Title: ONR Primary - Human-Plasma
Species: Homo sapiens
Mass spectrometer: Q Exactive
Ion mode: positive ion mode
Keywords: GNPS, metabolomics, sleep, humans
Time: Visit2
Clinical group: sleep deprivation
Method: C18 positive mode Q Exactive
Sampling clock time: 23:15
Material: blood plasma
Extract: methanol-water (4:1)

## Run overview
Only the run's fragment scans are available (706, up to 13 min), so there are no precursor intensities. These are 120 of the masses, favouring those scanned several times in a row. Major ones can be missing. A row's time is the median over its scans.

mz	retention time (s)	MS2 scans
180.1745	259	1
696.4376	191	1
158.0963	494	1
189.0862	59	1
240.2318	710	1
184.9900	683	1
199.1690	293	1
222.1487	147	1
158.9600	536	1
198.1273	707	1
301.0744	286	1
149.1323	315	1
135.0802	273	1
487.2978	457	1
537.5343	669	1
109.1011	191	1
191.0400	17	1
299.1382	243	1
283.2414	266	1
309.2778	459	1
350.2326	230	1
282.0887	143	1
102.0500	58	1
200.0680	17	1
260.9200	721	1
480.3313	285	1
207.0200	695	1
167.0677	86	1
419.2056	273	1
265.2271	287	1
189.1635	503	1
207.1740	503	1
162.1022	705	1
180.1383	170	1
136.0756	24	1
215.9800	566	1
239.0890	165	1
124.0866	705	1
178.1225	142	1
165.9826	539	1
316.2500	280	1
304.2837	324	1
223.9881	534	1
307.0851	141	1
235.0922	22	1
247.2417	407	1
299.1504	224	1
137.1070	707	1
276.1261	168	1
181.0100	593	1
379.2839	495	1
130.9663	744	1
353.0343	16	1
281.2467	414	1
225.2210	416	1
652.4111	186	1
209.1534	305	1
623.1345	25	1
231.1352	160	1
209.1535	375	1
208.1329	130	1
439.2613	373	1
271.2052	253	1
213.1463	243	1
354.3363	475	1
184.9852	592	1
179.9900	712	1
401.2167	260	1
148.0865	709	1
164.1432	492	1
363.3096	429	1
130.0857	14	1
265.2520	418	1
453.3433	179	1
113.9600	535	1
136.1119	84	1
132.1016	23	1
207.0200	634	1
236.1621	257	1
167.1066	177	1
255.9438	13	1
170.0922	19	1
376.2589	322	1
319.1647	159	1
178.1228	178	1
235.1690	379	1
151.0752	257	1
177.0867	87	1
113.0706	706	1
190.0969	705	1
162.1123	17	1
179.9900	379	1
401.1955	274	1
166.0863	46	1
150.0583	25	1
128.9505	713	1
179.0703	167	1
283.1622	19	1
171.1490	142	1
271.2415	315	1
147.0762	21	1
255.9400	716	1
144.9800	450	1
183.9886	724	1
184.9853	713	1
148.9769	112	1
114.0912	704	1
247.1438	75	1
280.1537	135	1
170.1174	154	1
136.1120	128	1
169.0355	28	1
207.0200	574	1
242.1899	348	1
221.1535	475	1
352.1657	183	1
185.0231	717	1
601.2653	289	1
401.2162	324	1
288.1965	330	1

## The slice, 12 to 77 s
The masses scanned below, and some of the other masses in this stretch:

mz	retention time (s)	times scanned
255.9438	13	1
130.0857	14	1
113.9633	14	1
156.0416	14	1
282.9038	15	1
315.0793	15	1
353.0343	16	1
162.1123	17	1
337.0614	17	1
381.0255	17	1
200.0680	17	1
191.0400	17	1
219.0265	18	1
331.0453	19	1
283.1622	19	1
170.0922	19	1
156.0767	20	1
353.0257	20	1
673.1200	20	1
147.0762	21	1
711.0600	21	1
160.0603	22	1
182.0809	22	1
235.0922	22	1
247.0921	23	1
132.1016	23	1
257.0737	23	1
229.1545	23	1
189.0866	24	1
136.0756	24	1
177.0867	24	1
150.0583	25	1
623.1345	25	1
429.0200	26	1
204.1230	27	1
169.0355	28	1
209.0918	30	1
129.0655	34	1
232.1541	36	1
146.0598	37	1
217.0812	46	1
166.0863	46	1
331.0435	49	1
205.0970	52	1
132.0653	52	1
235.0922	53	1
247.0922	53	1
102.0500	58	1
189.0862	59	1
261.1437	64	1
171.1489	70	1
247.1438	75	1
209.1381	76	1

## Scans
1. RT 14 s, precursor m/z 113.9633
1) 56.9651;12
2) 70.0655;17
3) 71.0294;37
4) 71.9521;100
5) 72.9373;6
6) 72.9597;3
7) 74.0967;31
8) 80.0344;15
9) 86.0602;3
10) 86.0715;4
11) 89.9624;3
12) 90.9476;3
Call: Likely iron adduct ion: FeC2H4NO+. This scan alone may not settle the call. Estimated probability 0.95.

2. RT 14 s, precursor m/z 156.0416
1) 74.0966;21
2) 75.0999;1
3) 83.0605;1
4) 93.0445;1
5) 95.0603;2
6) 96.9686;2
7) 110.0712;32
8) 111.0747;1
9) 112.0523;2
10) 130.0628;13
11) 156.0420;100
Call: Reads as inorganic or metal-containing ion. This scan alone may not settle the call. Estimated probability 0.61.

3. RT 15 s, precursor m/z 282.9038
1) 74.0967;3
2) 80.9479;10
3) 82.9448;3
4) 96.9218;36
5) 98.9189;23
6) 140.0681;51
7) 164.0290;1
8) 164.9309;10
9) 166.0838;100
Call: Reads as inorganic or metal-containing ion. This scan alone may not settle the call. Estimated probability 0.74.

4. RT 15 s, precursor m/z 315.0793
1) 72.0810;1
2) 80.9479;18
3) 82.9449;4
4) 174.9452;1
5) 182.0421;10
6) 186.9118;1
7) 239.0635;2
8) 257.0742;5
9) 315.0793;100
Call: [M+Na]+ of C10H16N2O8, probably EDTA, O=C(O)CN(CCN(CC(=O)O)CC(=O)O)CC(=O)O.

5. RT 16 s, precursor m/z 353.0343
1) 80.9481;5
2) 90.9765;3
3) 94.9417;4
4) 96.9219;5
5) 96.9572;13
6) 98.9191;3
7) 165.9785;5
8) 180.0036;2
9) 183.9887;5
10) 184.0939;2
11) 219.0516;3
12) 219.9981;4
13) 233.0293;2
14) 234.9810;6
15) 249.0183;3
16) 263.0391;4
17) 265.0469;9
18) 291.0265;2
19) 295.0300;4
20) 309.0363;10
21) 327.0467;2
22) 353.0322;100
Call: Reads as metal adduct ion. Estimated probability 0.63.

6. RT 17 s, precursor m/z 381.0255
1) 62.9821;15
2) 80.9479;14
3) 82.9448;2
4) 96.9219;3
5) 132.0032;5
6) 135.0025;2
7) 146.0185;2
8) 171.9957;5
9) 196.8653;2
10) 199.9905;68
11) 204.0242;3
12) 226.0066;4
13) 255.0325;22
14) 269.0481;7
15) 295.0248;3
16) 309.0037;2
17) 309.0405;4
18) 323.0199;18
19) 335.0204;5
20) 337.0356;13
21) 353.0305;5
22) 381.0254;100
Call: Best ion formula, uncertain: C14H10ClF4N2O4+. Estimated probability 0.64.
Peak assignments: 381.0254 = C14H10ClF4N2O4+ precursor; 353.0305 = C13H10ClF4N2O3+ loss of CO; 337.0356 = C13H10ClF4N2O2+ loss of CO2; 335.0204 = C13H8ClF4N2O2+ loss of CH2O2; 323.0199 = C12H8ClF4N2O2+ loss of C2H2O2; 309.0405 = C12H10ClF4N2O+ loss of C2O3; 255.0325 = C11H9ClFN2O2+
Ranked candidates for C14H9ClF4N2O4 [M+H]+: 23% flufenpyr, Cc1c(C(F)(F)F)cnn(-c2cc(OCC(=O)O)c(Cl)cc2F)c1=O; 77% other

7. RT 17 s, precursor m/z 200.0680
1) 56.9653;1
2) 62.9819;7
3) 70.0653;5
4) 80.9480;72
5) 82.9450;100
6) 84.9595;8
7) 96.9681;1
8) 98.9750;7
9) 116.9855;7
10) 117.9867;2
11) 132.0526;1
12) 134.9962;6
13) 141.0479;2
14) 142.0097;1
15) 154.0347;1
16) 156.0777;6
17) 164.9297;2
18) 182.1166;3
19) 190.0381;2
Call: Best ion formula, uncertain: C7H15KNO3+. This ion alone may not settle the call. Much of the strong signal is not assigned to this ion.

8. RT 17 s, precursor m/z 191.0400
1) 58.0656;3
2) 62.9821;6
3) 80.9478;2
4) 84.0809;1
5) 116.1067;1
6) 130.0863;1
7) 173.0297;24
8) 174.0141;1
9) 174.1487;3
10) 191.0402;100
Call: Mass differences fit H2O to 173.0297. No formula scored well. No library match.

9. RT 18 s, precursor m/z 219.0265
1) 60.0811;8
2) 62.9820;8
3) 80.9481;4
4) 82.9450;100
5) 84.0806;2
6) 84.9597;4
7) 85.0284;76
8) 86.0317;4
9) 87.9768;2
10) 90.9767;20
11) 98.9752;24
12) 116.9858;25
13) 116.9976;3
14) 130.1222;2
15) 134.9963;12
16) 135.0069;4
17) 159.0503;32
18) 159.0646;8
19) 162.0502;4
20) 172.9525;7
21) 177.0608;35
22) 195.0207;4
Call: Fragments with one fitting formula: 85.0284 C4H5O2+. Commonly read as 85.0284 (the acylcarnitine marker), though other structures fit. No formula scored well. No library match.

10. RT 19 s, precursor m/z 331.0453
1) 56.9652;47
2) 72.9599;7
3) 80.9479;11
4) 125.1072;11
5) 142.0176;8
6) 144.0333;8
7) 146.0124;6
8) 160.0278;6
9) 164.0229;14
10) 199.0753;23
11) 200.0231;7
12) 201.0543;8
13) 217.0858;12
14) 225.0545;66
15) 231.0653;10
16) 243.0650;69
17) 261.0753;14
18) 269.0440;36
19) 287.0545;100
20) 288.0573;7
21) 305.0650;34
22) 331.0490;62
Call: Mass differences fit CO2 to 287.0545. Fragments with one fitting formula: 125.1072 C7H13N2+. No formula scored well. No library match.

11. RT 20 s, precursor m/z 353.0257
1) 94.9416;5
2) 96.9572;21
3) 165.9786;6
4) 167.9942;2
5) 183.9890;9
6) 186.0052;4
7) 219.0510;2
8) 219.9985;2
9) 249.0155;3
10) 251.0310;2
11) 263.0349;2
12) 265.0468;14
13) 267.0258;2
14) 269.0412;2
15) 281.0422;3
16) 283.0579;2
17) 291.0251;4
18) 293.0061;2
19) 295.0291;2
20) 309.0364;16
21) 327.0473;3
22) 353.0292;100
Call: Likely calcium adduct ion: CaC10H14N2O8Na+. Estimated probability 0.81.

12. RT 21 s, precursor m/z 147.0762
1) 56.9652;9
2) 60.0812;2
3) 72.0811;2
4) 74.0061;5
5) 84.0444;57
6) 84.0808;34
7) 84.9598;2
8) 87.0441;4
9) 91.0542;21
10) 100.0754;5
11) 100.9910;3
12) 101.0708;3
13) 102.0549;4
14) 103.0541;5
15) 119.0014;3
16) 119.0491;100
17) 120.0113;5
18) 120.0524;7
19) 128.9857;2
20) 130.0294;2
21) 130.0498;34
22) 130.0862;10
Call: Ion formula C5H11N2O3+; adduct and structure open.

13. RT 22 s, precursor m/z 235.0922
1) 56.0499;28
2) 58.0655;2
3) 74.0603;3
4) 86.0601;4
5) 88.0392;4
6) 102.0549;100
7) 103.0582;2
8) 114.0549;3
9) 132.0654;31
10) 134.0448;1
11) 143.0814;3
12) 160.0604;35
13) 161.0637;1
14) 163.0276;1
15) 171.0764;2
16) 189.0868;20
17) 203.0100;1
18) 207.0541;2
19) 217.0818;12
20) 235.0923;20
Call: [M+H]+ of C8H14N2O6, probably Ethylenediaminetriacetic acid, O=C(O)CNCCN(CC(=O)O)CC(=O)O. Estimated probability 0.71. Likely class: Carboxylic acids and derivatives.
Peak assignments: 235.0923 = C8H15N2O6+ precursor; 217.0818 = C8H13N2O5+ loss of H2O; 189.0868 = C7H13N2O4+ loss of CH2O2; 160.0604 = C6H10NO4+ loss of C2H5NO2; 132.0654 = C5H10NO3+; 102.0549 = C4H8NO2+; 88.0392 = C3H6NO2+; 56.0499 = C3H6N+
Ranked candidates for C8H14N2O6 [M+H]+: 71% Ethylenediaminetriacetic acid, O=C(O)CNCCN(CC(=O)O)CC(=O)O; 29% other

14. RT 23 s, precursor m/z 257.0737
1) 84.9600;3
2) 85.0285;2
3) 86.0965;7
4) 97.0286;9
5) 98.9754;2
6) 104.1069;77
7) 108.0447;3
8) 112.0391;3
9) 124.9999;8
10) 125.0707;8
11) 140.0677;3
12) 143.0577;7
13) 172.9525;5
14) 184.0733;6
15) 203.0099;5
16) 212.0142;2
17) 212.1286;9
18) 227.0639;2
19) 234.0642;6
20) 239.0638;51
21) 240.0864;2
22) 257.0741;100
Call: Comes out with scan 13, and together they fit one molecule, C8H14N2O6, as [M+H]+ there and [M+Na]+ here. So this ion is probably C8H14N2NaO6+.
Peak assignments: 257.0741 = C8H14N2NaO6+ precursor; 239.0638 = C8H12N2NaO5+ loss of H2O; 140.0677 = C5H11NNaO2+; 125.0707 = C6H9N2O+; 104.1069 = C5H14NO+; 97.0286 = C5H5O2+; 86.0965 = C5H12N+
Ranked candidates for C8H14N2O6 [M+Na]+: 43% Ethylenediaminetriacetic acid, O=C(O)CNCCN(CC(=O)O)CC(=O)O; 57% other

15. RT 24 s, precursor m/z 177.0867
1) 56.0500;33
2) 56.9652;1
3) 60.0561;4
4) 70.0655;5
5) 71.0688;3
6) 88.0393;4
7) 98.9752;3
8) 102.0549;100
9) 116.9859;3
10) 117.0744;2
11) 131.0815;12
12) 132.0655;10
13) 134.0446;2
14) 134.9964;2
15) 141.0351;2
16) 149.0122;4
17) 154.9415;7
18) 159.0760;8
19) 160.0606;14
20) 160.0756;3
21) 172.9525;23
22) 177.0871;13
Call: Tentatively Ethylenediaminediacetic acid, O=C(O)CNCCNCC(=O)O (C6H12N2O4, [M+H]+). Estimated probability 0.70. Likely class: Carboxylic acids and derivatives.
Peak assignments: 177.0871 = C6H13N2O4+ precursor; 160.0606 = C6H10NO4+ loss of NH3; 159.0760 = C6H11N2O3+ loss of H2O; 132.0655 = C5H10NO3+ loss of CH3NO; 131.0815 = C5H11N2O2+ loss of CH2O2; 102.0549 = C4H8NO2+ loss of C2H5NO2; 70.0655 = C4H8N+; 56.0500 = C3H6N+
Ranked candidates for C6H12N2O4 [M+H]+: 70% Ethylenediaminediacetic acid, O=C(O)CNCCNCC(=O)O; 11% 2-[2-aminoethyl(carboxymethyl)amino]acetic acid, NCCN(CC(=O)O)CC(=O)O; 19% other

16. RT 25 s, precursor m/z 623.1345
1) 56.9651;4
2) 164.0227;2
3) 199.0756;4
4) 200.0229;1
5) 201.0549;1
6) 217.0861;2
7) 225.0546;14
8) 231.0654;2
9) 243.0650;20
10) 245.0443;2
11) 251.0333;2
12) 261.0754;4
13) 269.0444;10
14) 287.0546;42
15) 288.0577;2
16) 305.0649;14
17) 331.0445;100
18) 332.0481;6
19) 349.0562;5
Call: Formula candidates: C26H27N2O16+ 0.38. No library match.

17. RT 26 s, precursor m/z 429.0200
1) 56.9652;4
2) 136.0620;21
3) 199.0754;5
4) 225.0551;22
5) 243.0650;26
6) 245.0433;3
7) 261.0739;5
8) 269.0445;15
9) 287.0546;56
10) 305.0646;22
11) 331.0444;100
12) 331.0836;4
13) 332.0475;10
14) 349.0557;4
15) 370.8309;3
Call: Mass differences fit H3PO4 to 331.0444. Fragments with one fitting formula: 136.0620 C5H6N5+. Commonly read as 136.0620 (protonated adenine), though other structures fit. No formula scored well. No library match.

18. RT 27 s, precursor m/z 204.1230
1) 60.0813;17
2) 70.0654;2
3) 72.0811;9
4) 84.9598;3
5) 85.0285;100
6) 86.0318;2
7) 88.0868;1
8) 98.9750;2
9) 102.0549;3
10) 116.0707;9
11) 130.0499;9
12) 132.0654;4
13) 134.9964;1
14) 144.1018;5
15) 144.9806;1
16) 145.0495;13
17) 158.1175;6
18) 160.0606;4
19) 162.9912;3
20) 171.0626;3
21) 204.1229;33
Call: Ion formula C9H18NO4+; adduct and structure open. Estimated probability 1.00. Likely class: Carboxylic acids and derivatives.
Peak assignments: 204.1229 = C9H18NO4+ precursor; 160.0606 = C6H10NO4+ loss of C3H8; 158.1175 = C8H16NO2+ loss of CH2O2; 145.0495 = C6H9O4+ loss of C3H9N; 144.1018 = C7H14NO2+ loss of C2H4O2; 130.0499 = C5H8NO3+ loss of C4H10O; 116.0707 = C5H10NO2+ loss of C4H8O2; 85.0285 = C4H5O2+; 72.0811 = C4H10N+; 60.0813 = C3H10N+

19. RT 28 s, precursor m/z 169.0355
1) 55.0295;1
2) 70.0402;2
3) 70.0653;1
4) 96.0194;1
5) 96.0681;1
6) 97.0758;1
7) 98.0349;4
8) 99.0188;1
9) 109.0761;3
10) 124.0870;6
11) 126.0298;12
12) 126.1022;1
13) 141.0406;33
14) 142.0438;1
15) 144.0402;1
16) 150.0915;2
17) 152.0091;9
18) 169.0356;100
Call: Level 2: Uric acid | C5H4N4O3 | [M+H]+ | O=c1[nH]c(=O)c2[nH]c(=O)[nH]c2[nH]1. (Organoheterocyclic compounds / Imidazopyrimidines).
Peak assignments: 169.0356 = C5H5N4O3+ precursor; 141.0406 = C4H5N4O2+ loss of CO; 126.0298 = C4H4N3O2+ loss of HNCO; 99.0188 = C3H3N2O2+ loss of C2H2N2O; 98.0349 = C3H4N3O+ loss of C2HNO2; 96.0194 = C3H2N3O+ loss of C2H3NO2

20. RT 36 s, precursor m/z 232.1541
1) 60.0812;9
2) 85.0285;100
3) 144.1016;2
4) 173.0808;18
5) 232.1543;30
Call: Ion formula C11H22NO4+; adduct and structure open. Estimated probability 1.00. Likely class: Fatty Acyls.
Peak assignments: 232.1543 = C11H22NO4+ precursor; 173.0808 = C8H13O4+ loss of C3H9N; 85.0285 = C4H5O2+; 60.0812 = C3H10N+

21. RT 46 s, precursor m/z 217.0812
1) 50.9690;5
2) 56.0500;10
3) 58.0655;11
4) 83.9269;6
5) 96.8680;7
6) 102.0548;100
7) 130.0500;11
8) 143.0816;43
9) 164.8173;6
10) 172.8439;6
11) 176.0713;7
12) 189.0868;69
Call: Ion C8H13N2O5+, likely [M+H]+ of C8H12N2O5; structure open. Estimated probability 0.78. Likely class: Carboxylic acids and derivatives.
Peak assignments: 189.0868 = C7H13N2O4+ loss of CO; 143.0816 = C6H11N2O2+ loss of C2H2O3; 130.0500 = C5H8NO3+ loss of C3H5NO2; 102.0548 = C4H8NO2+; 58.0655 = C3H8N+; 56.0500 = C3H6N+
Ranked candidates: 29% 2-[4-(carboxymethyl)-3-oxopiperazin-1-yl]acetic acid, O=C(O)CN1CCN(CC(=O)O)C(=O)C1 as [M+H]+; 18% Ethylenediaminetriacetic acid, O=C(O)CNCCN(CC(=O)O)CC(=O)O as [M+H-H2O]+; 53% other

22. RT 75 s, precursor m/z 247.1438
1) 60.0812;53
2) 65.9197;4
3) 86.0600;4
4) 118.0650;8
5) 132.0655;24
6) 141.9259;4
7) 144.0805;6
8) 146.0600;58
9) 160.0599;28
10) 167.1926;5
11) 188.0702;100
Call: Ion formula C14H19N2O2+; adduct and structure open. Estimated probability 1.00. Likely class: Carboxylic acids and derivatives.
Peak assignments: 188.0702 = C11H10NO2+ loss of C3H9N; 146.0600 = C9H8NO+; 144.0805 = C10H10N+; 118.0650 = C8H8N+; 86.0600 = C4H8NO+; 60.0812 = C3H10N+

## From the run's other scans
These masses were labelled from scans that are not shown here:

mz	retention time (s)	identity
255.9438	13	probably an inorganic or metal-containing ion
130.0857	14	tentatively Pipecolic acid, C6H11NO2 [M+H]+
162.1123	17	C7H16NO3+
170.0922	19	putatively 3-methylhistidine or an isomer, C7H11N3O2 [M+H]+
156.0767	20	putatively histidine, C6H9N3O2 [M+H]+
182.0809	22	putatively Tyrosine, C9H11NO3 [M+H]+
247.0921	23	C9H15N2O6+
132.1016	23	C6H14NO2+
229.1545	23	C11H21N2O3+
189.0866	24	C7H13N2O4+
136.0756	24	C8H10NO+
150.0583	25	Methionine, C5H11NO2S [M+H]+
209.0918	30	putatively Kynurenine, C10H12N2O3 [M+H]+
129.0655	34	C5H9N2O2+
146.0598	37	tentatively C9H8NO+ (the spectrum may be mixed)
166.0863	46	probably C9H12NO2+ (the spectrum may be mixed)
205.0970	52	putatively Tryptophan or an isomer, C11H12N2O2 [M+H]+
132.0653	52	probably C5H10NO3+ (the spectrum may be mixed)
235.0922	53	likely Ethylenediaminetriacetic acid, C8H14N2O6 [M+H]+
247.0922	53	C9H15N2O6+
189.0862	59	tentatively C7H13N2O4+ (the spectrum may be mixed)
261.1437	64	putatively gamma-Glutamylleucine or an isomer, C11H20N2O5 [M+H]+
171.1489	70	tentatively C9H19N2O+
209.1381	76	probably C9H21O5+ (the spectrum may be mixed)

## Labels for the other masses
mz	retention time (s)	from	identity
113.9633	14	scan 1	probably an iron adduct ion
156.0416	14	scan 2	probably an inorganic or metal-containing ion
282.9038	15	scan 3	probably an inorganic or metal-containing ion
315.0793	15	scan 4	likely EDTA, C10H16N2O8 [M+Na]+, usually a lab contaminant
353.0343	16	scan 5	probably a metal adduct ion
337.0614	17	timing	probably [M+2Na-H]+ of the molecule that gives 315.0793 (likely EDTA), usually a lab contaminant
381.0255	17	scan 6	tentatively C14H10ClF4N2O4+
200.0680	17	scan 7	tentatively C7H15KNO3+ (the spectrum may be mixed)
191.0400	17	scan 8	unassigned
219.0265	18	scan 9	unassigned
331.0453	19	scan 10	unassigned
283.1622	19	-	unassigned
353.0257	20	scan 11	probably a calcium adduct ion
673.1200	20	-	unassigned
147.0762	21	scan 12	probably C5H11N2O3+
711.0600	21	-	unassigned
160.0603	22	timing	probably [M+H-NH3]+ of the molecule that gives 177.0867 (tentatively Ethylenediaminediacetic acid)
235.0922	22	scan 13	likely Ethylenediaminetriacetic acid, C8H14N2O6 [M+H]+
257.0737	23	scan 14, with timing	probably [M+Na]+ of the molecule that gives 235.0922 (likely Ethylenediaminetriacetic acid)
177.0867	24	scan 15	tentatively Ethylenediaminediacetic acid, C6H12N2O4 [M+H]+
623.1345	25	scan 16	unassigned
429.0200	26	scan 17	unassigned
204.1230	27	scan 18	C9H18NO4+
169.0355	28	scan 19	putatively Uric acid, C5H4N4O3 [M+H]+
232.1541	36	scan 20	C11H22NO4+
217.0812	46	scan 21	probably C8H12N2O5 [M+H]+
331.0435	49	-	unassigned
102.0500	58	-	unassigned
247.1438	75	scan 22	C14H19N2O2+

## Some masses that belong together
- At 15 s, 2 masses probably come from one molecule, likely EDTA (C10H16N2O8), usually a lab contaminant: 315.0793 [M+Na]+ and 337.0614 [M+2Na-H]+.
- At 22 s, 2 masses probably come from one molecule, likely Ethylenediaminetriacetic acid (C8H14N2O6): 235.0922 [M+H]+ and 257.0737 [M+Na]+.
- At 24 s, 2 masses probably come from one molecule, tentatively Ethylenediaminediacetic acid (C6H12N2O4): 177.0867 [M+H]+ and 160.0603 [M+H-NH3]+.